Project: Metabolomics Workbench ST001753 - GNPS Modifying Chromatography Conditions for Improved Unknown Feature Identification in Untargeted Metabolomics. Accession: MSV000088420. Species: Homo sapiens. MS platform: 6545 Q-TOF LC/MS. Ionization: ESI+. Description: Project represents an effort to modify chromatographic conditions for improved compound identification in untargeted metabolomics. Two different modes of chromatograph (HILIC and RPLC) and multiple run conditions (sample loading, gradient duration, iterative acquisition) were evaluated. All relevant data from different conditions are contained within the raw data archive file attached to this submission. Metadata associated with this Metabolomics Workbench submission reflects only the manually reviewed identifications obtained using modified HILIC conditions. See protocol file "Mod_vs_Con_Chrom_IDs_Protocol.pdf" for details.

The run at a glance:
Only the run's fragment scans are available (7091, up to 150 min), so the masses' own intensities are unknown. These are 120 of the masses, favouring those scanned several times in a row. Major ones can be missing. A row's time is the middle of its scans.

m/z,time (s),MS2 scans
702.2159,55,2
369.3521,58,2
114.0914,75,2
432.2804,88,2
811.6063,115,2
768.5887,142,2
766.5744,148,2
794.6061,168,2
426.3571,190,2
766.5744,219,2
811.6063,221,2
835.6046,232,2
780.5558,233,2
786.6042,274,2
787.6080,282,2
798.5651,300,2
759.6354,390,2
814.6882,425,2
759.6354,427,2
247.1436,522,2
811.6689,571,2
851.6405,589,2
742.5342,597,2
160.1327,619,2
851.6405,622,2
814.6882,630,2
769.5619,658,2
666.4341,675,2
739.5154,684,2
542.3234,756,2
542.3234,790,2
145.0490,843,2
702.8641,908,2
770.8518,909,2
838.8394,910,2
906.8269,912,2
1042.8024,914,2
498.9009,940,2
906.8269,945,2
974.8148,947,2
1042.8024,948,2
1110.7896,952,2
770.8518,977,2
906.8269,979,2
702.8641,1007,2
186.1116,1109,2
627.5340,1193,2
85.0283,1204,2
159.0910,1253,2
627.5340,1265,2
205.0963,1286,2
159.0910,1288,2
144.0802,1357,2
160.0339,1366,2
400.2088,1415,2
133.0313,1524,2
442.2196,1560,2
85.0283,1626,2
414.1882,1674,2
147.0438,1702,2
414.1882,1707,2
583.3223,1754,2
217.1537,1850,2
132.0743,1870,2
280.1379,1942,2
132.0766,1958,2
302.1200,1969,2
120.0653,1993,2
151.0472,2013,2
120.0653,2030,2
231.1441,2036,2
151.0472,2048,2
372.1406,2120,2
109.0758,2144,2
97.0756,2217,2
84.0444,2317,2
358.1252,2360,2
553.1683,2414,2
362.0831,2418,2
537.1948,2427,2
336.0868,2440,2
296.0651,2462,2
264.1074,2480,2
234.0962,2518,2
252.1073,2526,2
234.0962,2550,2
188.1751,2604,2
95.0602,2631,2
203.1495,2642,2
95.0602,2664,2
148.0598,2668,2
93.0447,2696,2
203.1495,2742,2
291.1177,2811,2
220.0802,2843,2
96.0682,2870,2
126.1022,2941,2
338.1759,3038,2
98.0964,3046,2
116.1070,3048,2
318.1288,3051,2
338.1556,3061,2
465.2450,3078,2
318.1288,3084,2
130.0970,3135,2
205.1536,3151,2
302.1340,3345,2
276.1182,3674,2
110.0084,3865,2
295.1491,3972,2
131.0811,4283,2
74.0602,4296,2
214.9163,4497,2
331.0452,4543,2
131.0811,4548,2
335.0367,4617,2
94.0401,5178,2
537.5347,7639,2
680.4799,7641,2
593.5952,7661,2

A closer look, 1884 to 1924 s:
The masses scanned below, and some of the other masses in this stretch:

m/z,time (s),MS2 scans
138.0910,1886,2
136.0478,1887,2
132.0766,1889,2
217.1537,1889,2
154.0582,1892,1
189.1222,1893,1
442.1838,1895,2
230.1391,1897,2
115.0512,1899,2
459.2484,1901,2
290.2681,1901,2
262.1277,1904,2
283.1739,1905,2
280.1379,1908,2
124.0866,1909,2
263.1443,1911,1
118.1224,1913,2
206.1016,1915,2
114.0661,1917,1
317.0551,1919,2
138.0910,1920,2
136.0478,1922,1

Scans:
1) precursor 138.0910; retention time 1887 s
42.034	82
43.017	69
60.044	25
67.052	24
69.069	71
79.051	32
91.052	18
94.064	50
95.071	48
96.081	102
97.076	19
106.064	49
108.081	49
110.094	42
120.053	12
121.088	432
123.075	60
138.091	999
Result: The ion is C8H12NO+.
Annotated peaks: 42.034: C2H4N+ loss of C6H8O | 43.017: C2H3O+ loss of C6H9N | 60.044: C2H6NO+ loss of C6H6 | 69.069: C5H9+ loss of C3H3NO | 96.081: C6H10N+ loss of C2H2O | 108.081: C7H10N+ loss of CH2O | 121.088: C8H11N+• | 138.091: precursor
Candidates, with the chance of each: 2,4,6-Trimethylpyridine 1-oxide, Cc1cc(C)[n+]([O-])c(C)c1 as [M+H]+: 24% | 1-hydroxy-2,4,5-trimethylpyridin-1-ium, Cc1cc(C)[n+](O)cc1C as [M]+: 13% | 1-hydroxy-2,3,6-trimethylpyridin-1-ium, Cc1ccc(C)[n+](O)c1C as [M]+: 9% | 1-hydroxy-2,3,4-trimethylpyridin-1-ium, Cc1cc[n+](O)c(C)c1C as [M]+: 7% | 2,3,5-trimethyl-1-oxidopyridin-1-ium, Cc1cc(C)c(C)[n+]([O-])c1 as [M+H]+: 4% | something else: 43%

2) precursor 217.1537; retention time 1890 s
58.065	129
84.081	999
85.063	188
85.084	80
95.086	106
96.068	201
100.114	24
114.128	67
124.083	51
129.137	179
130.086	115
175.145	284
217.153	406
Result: Tentatively N2-acetyl,N6,N6-dimethyllysine, CC(=O)NC(CCCCN(C)C)C(=O)O or a related isomer (C10H20N2O3, [M+H]+). Likely class: Carboxylic acids and derivatives.
Annotated peaks: 58.065: C3H8N+ | 84.081: C5H10N+ | 95.086: C7H11+ | 114.128: C7H16N+ | 129.137: C7H17N2+ loss of C3H4O3 | 130.086: C6H12NO2+ loss of C4H9NO | 175.145: C8H19N2O2+ loss of C2H2O | 217.153: precursor
Candidates for C10H20N2O3 [M+H]+, with the chance of each: N2-acetyl,N6,N6-dimethyllysine, CC(=O)NC(CCCCN(C)C)C(=O)O: 38% | something else: 62%

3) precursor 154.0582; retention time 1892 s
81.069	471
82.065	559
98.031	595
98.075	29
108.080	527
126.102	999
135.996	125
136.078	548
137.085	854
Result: The ion is C4H9N3NaO2+. Another ion of the same compound would help confirm this. Some main peaks are unassigned, so the spectrum may be mixed.

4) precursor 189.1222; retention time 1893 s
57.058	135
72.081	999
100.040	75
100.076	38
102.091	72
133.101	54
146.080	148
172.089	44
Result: Likely formula C8H16N2O3 ([M+H]+, ion C8H17N2O3+).
Annotated peaks: 72.081: C4H10N+ | 100.040: C4H6NO2+ loss of C4H11NO | 102.091: C5H12NO+ loss of C3H5NO2
Candidates for C8H16N2O3 [M+H]+, with the chance of each: Val-L-Ala, CC(NC(=O)C(N)C(C)C)C(=O)O: 20% | Ala-Val, CC(N)C(=O)NC(C(=O)O)C(C)C: 4% | NCCCCNC(=O)CC(O)C=O (in silico): 3% | something else: 73%

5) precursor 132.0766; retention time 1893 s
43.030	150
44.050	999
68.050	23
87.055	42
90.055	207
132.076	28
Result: Putatively Creatine (C4H9N3O2, [M+H]+): CN(CC(=O)O)C(=N)N Isomers are not excluded. (Organic acids and derivatives / Carboxylic acids and derivatives).
Annotated peaks: 44.050: C2H6N+ loss of C2H4N2O2 | 87.055: C3H7N2O+ loss of CH3NO | 90.055: C3H8NO2+ loss of CH2N2 | 132.076: precursor

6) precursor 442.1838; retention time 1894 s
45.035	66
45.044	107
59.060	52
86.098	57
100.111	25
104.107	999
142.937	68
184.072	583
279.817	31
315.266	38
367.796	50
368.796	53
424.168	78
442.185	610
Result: Best ion formula, uncertain: C17H33NO10P+.
Annotated peaks: 45.035: C2H5O+ | 104.107: C5H14NO+ | 442.185: precursor

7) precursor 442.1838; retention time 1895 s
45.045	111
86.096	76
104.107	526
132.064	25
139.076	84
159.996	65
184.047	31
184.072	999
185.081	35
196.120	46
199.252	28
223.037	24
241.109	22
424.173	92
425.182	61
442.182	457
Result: Best ion formula, uncertain: C17H33NO10P+.
Annotated peaks: 86.096: C5H12N+ | 104.107: C5H14NO+ | 139.076: C8H11O2+ | 184.072: C5H15NO4P+ | 424.173: C17H31NO9P+ loss of H2O | 442.182: precursor

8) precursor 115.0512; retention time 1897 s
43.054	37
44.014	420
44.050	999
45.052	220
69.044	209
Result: Small ions: 69.044 C3H5N2+, 44.050 C2H6N+.

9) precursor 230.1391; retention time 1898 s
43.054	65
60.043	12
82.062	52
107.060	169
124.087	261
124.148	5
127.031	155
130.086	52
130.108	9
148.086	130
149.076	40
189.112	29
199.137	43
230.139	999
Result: The ion is C12H16N5+. Likely class: Diazines.
Annotated peaks: 43.054: C3H7+ | 107.060: C6H7N2+ | 124.087: C6H10N3+ | 148.086: C8H10N3+ loss of C4H6N2 | 189.112: C10H13N4+ loss of C2H3N | 230.139: precursor

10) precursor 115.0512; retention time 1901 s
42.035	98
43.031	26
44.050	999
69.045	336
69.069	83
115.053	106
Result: Losses from the precursor: CH2O2 to 69.045. Small ions: 69.045 C3H5N2+, 44.050 C2H6N+.

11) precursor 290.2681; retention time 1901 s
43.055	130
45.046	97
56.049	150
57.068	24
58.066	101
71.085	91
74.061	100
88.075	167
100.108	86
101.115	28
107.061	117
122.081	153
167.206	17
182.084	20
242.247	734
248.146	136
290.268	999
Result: Tentatively N,N-bis(2-hydroxyethyl)dodecan-1-amine oxide, CCCCCCCCCCCC[N+]([O-])(CCO)CCO or a related isomer (C16H35NO3, [M+H]+). Likely class: Organonitrogen compounds.
Annotated peaks: 43.055: C3H7+ | 56.049: C3H6N+ | 58.066: C3H8N+ | 71.085: C5H11+ | 74.061: C3H8NO+ | 88.075: C4H10NO+ | 122.081: C4H12NO3+ | 242.247: C15H32NO+ loss of CH4O2 | 290.268: precursor

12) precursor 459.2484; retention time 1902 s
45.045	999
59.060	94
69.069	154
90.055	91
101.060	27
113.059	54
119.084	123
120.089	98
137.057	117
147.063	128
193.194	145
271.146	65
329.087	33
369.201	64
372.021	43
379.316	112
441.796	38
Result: Small ions: 90.055 C3H8NO2+, 69.069 C5H9+, 59.060 C2H7N2+.

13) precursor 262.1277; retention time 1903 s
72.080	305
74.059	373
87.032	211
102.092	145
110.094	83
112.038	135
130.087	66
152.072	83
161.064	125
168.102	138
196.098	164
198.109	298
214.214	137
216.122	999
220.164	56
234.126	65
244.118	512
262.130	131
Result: The ion is C11H20NO6+. Likely class: Carboxylic acids and derivatives.
Annotated peaks: 72.080: C4H10N+ | 74.059: C3H8NO+ | 102.092: C5H12NO+ | 112.038: C5H6NO2+ | 130.087: C6H12NO2+ | 168.102: C9H14NO2+ loss of C2H6O4 | 216.122: C10H18NO4+ loss of CH2O2 | 244.118: C11H18NO5+ loss of H2O | 262.130: precursor

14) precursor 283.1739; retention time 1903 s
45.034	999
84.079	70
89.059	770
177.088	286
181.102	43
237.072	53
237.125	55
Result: C12H26O7, seen as [M+H]+; assigned to Hexaethylene glycol, OCCOCCOCCOCCOCCOCCO. Likely class: Organooxygen compounds.
Annotated peaks: 45.034: C2H5O+ | 89.059: C4H9O2+ from *CCOCCO
Candidates for C12H26O7 [M+H]+, with the chance of each: Hexaethylene glycol, OCCOCCOCCOCCOCCOCCO: 95% | something else: 5%

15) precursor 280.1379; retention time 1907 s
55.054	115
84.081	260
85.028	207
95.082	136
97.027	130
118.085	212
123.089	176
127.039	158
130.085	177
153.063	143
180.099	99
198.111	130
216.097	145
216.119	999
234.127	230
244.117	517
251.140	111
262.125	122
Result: Best ion formula, uncertain: C11H22NO7+.

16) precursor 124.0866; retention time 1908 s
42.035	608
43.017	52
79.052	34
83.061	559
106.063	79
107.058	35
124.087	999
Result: The ion is C6H10N3+.
Annotated peaks: 42.035: C2H4N+ loss of C4H6N2 | 83.061: C4H7N2+ loss of C2H3N | 124.087: precursor

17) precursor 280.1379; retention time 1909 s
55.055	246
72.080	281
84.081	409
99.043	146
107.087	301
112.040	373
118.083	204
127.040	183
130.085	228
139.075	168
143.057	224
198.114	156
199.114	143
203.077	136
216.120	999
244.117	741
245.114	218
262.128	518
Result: Likely formula C11H21NO7 ([M+H]+, ion C11H22NO7+).
Annotated peaks: 55.055: C4H7+ | 72.080: C4H10N+ | 84.081: C5H10N+ | 99.043: C5H7O2+ | 112.040: C5H6NO2+ | 127.040: C6H7O3+ | 130.085: C6H12NO2+ | 139.075: C8H11O2+ | 244.117: C11H18NO5+ loss of 2 H2O | 262.128: C11H20NO6+ loss of H2O
Candidates for C11H21NO7 [M+H]+, with the chance of each: CC(C)C(NCC(=O)C(O)C(O)C(O)CO)C(=O)O: 15% | N-(1-deoxy-fructopyranos-1-yl)-valine betaine, CC(C)C(NCC1(O)OCC(O)C(O)C1O)C(=O)O: 8% | N-(1-Deoxy-1-fructosyl)valine, CC(C)C(NCC1(O)OC(CO)C(O)C1O)C(=O)O: 7% | something else: 70%

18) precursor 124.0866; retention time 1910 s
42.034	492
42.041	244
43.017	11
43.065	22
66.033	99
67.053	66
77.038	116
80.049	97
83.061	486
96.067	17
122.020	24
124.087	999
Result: The ion is C6H10N3+.
Annotated peaks: 42.034: C2H4N+ loss of C4H6N2 | 66.033: C4H4N+ loss of C2H6N2 | 67.053: C5H7+ loss of CH3N3 | 80.049: C5H6N+ loss of CH4N2 | 83.061: C4H7N2+ loss of C2H3N | 124.087: precursor

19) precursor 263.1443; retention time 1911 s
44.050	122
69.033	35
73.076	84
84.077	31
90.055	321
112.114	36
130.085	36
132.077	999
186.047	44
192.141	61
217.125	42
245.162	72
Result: The ion is C8H19N6O4+. Likely class: Carboxylic acids and derivatives.
Annotated peaks: 44.050: C2H6N+ | 73.076: C3H9N2+ | 90.055: C3H8NO2+ | 132.077: C4H10N3O2+

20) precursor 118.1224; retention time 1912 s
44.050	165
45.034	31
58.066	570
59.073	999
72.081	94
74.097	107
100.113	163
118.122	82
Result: [M+H]+ of C6H15NO, probably N,N-Diethylethanolamine, CCN(CC)CCO. Likely class: Organonitrogen compounds.
Annotated peaks: 44.050: C2H6N+ loss of C4H10O | 58.066: C3H8N+ loss of C3H8O | 72.081: C4H10N+ loss of C2H6O | 74.097: C4H12N+ loss of C2H4O | 100.113: C6H14N+ loss of H2O | 118.122: precursor
Candidates for C6H15NO [M+H]+, with the chance of each: N,N-Diethylethanolamine, CCN(CC)CCO: 80% | something else: 20%

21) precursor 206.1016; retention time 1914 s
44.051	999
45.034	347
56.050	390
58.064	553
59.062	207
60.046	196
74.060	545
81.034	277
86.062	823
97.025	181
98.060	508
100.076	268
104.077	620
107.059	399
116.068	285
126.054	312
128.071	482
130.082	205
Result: Likely formula C8H15NO5 ([M+H]+, ion C8H16NO5+).
Annotated peaks: 45.034: C2H5O+ | 56.050: C3H6N+ | 58.064: C3H8N+ | 60.046: C2H6NO+ | 74.060: C3H8NO+ | 81.034: C5H5O+ | 98.060: C5H8NO+ | 100.076: C5H10NO+ | 126.054: C6H8NO2+ | 128.071: C6H10NO2+ loss of C2H6O3
Candidates for C8H15NO5 [M+H]+, with the chance of each: CN(C)C(=O)C1OC(CO)C(O)C1O: 5% | 1-Deoxy-N-acetylglucosamine, CC(=O)NC1COC(CO)C(O)C1O: 5% | 4-acetamido-4,6-dideoxy-galactose, CC(=O)NC1C(C)OC(O)C(O)C1O: 4% | something else: 86%

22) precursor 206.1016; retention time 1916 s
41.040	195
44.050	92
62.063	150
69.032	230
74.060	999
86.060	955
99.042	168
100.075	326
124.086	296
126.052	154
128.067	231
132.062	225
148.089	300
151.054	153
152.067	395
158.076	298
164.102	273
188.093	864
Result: Likely formula C8H15NO5 ([M+H]+, ion C8H16NO5+).
Annotated peaks: 44.050: C2H6N+ | 74.060: C3H8NO+ | 86.060: C4H8NO+ | 100.075: C5H10NO+ | 188.093: C8H14NO4+ loss of H2O

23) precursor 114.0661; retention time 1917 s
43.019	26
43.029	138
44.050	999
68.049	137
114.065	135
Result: [M+H]+ of C4H7N3O, probably Creatinine, CN1CC(=O)NC1=N.
Annotated peaks: 44.050: C2H6N+ loss of C2H2N2O | 114.065: precursor
Candidates for C4H7N3O [M+H]+, with the chance of each: Creatinine, CN1CC(=O)NC1=N: 72% | Cc1[nH]c(N)nc1O (in silico): 3% | something else: 25%

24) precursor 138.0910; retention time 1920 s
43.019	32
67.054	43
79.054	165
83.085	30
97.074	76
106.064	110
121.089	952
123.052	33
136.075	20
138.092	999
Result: The ion is C8H12NO+.
Annotated peaks: 67.054: C5H7+ loss of C3H5NO | 79.054: C6H7+ loss of C2H5NO | 106.064: C7H8N+ loss of CH4O | 121.089: C8H11N+• | 138.092: precursor
Candidates, with the chance of each: 2,4,6-Trimethylpyridine 1-oxide, Cc1cc(C)[n+]([O-])c(C)c1 as [M+H]+: 8% | 1-hydroxy-2,3,6-trimethylpyridin-1-ium, Cc1ccc(C)[n+](O)c1C as [M]+: 6% | something else: 86%

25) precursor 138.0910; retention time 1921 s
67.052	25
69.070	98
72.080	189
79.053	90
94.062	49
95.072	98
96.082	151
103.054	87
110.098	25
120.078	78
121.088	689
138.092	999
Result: The ion is C8H12NO+.
Annotated peaks: 69.070: C5H9+ loss of C3H3NO | 72.080: C4H10N+ loss of C4H2O | 79.053: C6H7+ loss of C2H5NO | 103.054: C8H7+ loss of H2O + NH3 | 121.088: C8H11N+• | 138.092: precursor
Candidates, with the chance of each: 2,4,6-Trimethylpyridine 1-oxide, Cc1cc(C)[n+]([O-])c(C)c1 as [M+H]+: 11% | 1-hydroxy-3,4,5-trimethylpyridin-1-ium, Cc1c[n+](O)cc(C)c1C as [M]+: 10% | 1-hydroxy-2,3,6-trimethylpyridin-1-ium, Cc1ccc(C)[n+](O)c1C as [M]+: 9% | 1-hydroxy-2,3,4-trimethylpyridin-1-ium, Cc1cc[n+](O)c(C)c1C as [M]+: 5% | something else: 65%

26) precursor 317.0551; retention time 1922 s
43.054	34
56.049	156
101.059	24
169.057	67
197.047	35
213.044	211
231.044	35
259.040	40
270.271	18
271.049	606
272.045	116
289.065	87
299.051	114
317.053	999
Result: Losses from the precursor: CH2O2 to 271.049. Ranked ion formulas (unconfirmed): C10H13N4O6S+, score 0.56. The first would be C10H12N4O6S as [M+H]+. If C10H13N4O6S+: assigned ions: 271.049 C9H11N4O4S+, 259.040 C9H11N2O5S+, 231.044 C8H11N2O4S+, 56.049 C3H6N+, 43.054 C3H7+.

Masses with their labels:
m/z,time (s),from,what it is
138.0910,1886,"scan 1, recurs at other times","C8H12NO+ (perhaps background, or a peak's tail)"
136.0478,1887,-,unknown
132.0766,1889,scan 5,"putatively Creatine, C4H9N3O2 [M+H]+"
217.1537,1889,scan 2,"tentatively N2-acetyl,N6,N6-dimethyllysine or an isomer, C10H20N2O3 [M+H]+"
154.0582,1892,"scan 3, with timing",probably [M+Na]+ of the molecule that gives 132.0766 (putatively Creatine)
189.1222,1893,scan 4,probably C8H16N2O3 [M+H]+
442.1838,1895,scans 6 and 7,tentatively C17H33NO10P+
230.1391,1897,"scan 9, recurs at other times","C12H16N5+ (perhaps background, or a peak's tail)"
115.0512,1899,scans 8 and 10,unknown
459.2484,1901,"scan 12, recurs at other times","unknown (perhaps background, or a peak's tail)"
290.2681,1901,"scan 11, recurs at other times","tentatively N,N-bis(2-hydroxyethyl)dodecan-1-amine oxide or an isomer, C16H35NO3 [M+H]+, usually a lab contaminant (perhaps background, or a peak's tail)"
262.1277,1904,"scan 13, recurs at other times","C11H20NO6+ (perhaps background, or a peak's tail)"
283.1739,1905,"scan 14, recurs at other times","Hexaethylene glycol, C12H26O7 [M+H]+, usually a lab contaminant (perhaps background, or a peak's tail)"
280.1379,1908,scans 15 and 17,probably C11H21NO7 [M+H]+
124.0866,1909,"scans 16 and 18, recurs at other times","C6H10N3+ (perhaps background, or a peak's tail)"
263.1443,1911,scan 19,C8H19N6O4+
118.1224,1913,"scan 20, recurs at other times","likely N,N-Diethylethanolamine, C6H15NO [M+H]+, usually a lab contaminant (perhaps background, or a peak's tail)"
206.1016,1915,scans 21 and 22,probably C8H15NO5 [M+H]+
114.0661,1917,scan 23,"likely Creatinine, C4H7N3O [M+H]+"
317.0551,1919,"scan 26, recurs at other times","unknown (perhaps background, or a peak's tail)"
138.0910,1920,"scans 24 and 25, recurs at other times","C8H12NO+ (perhaps background, or a peak's tail)"
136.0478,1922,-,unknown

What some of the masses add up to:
- At 1889 s, 2 masses probably come from one molecule, putatively Creatine (C4H9N3O2): 132.0766 [M+H]+ and 154.0582 [M+Na]+.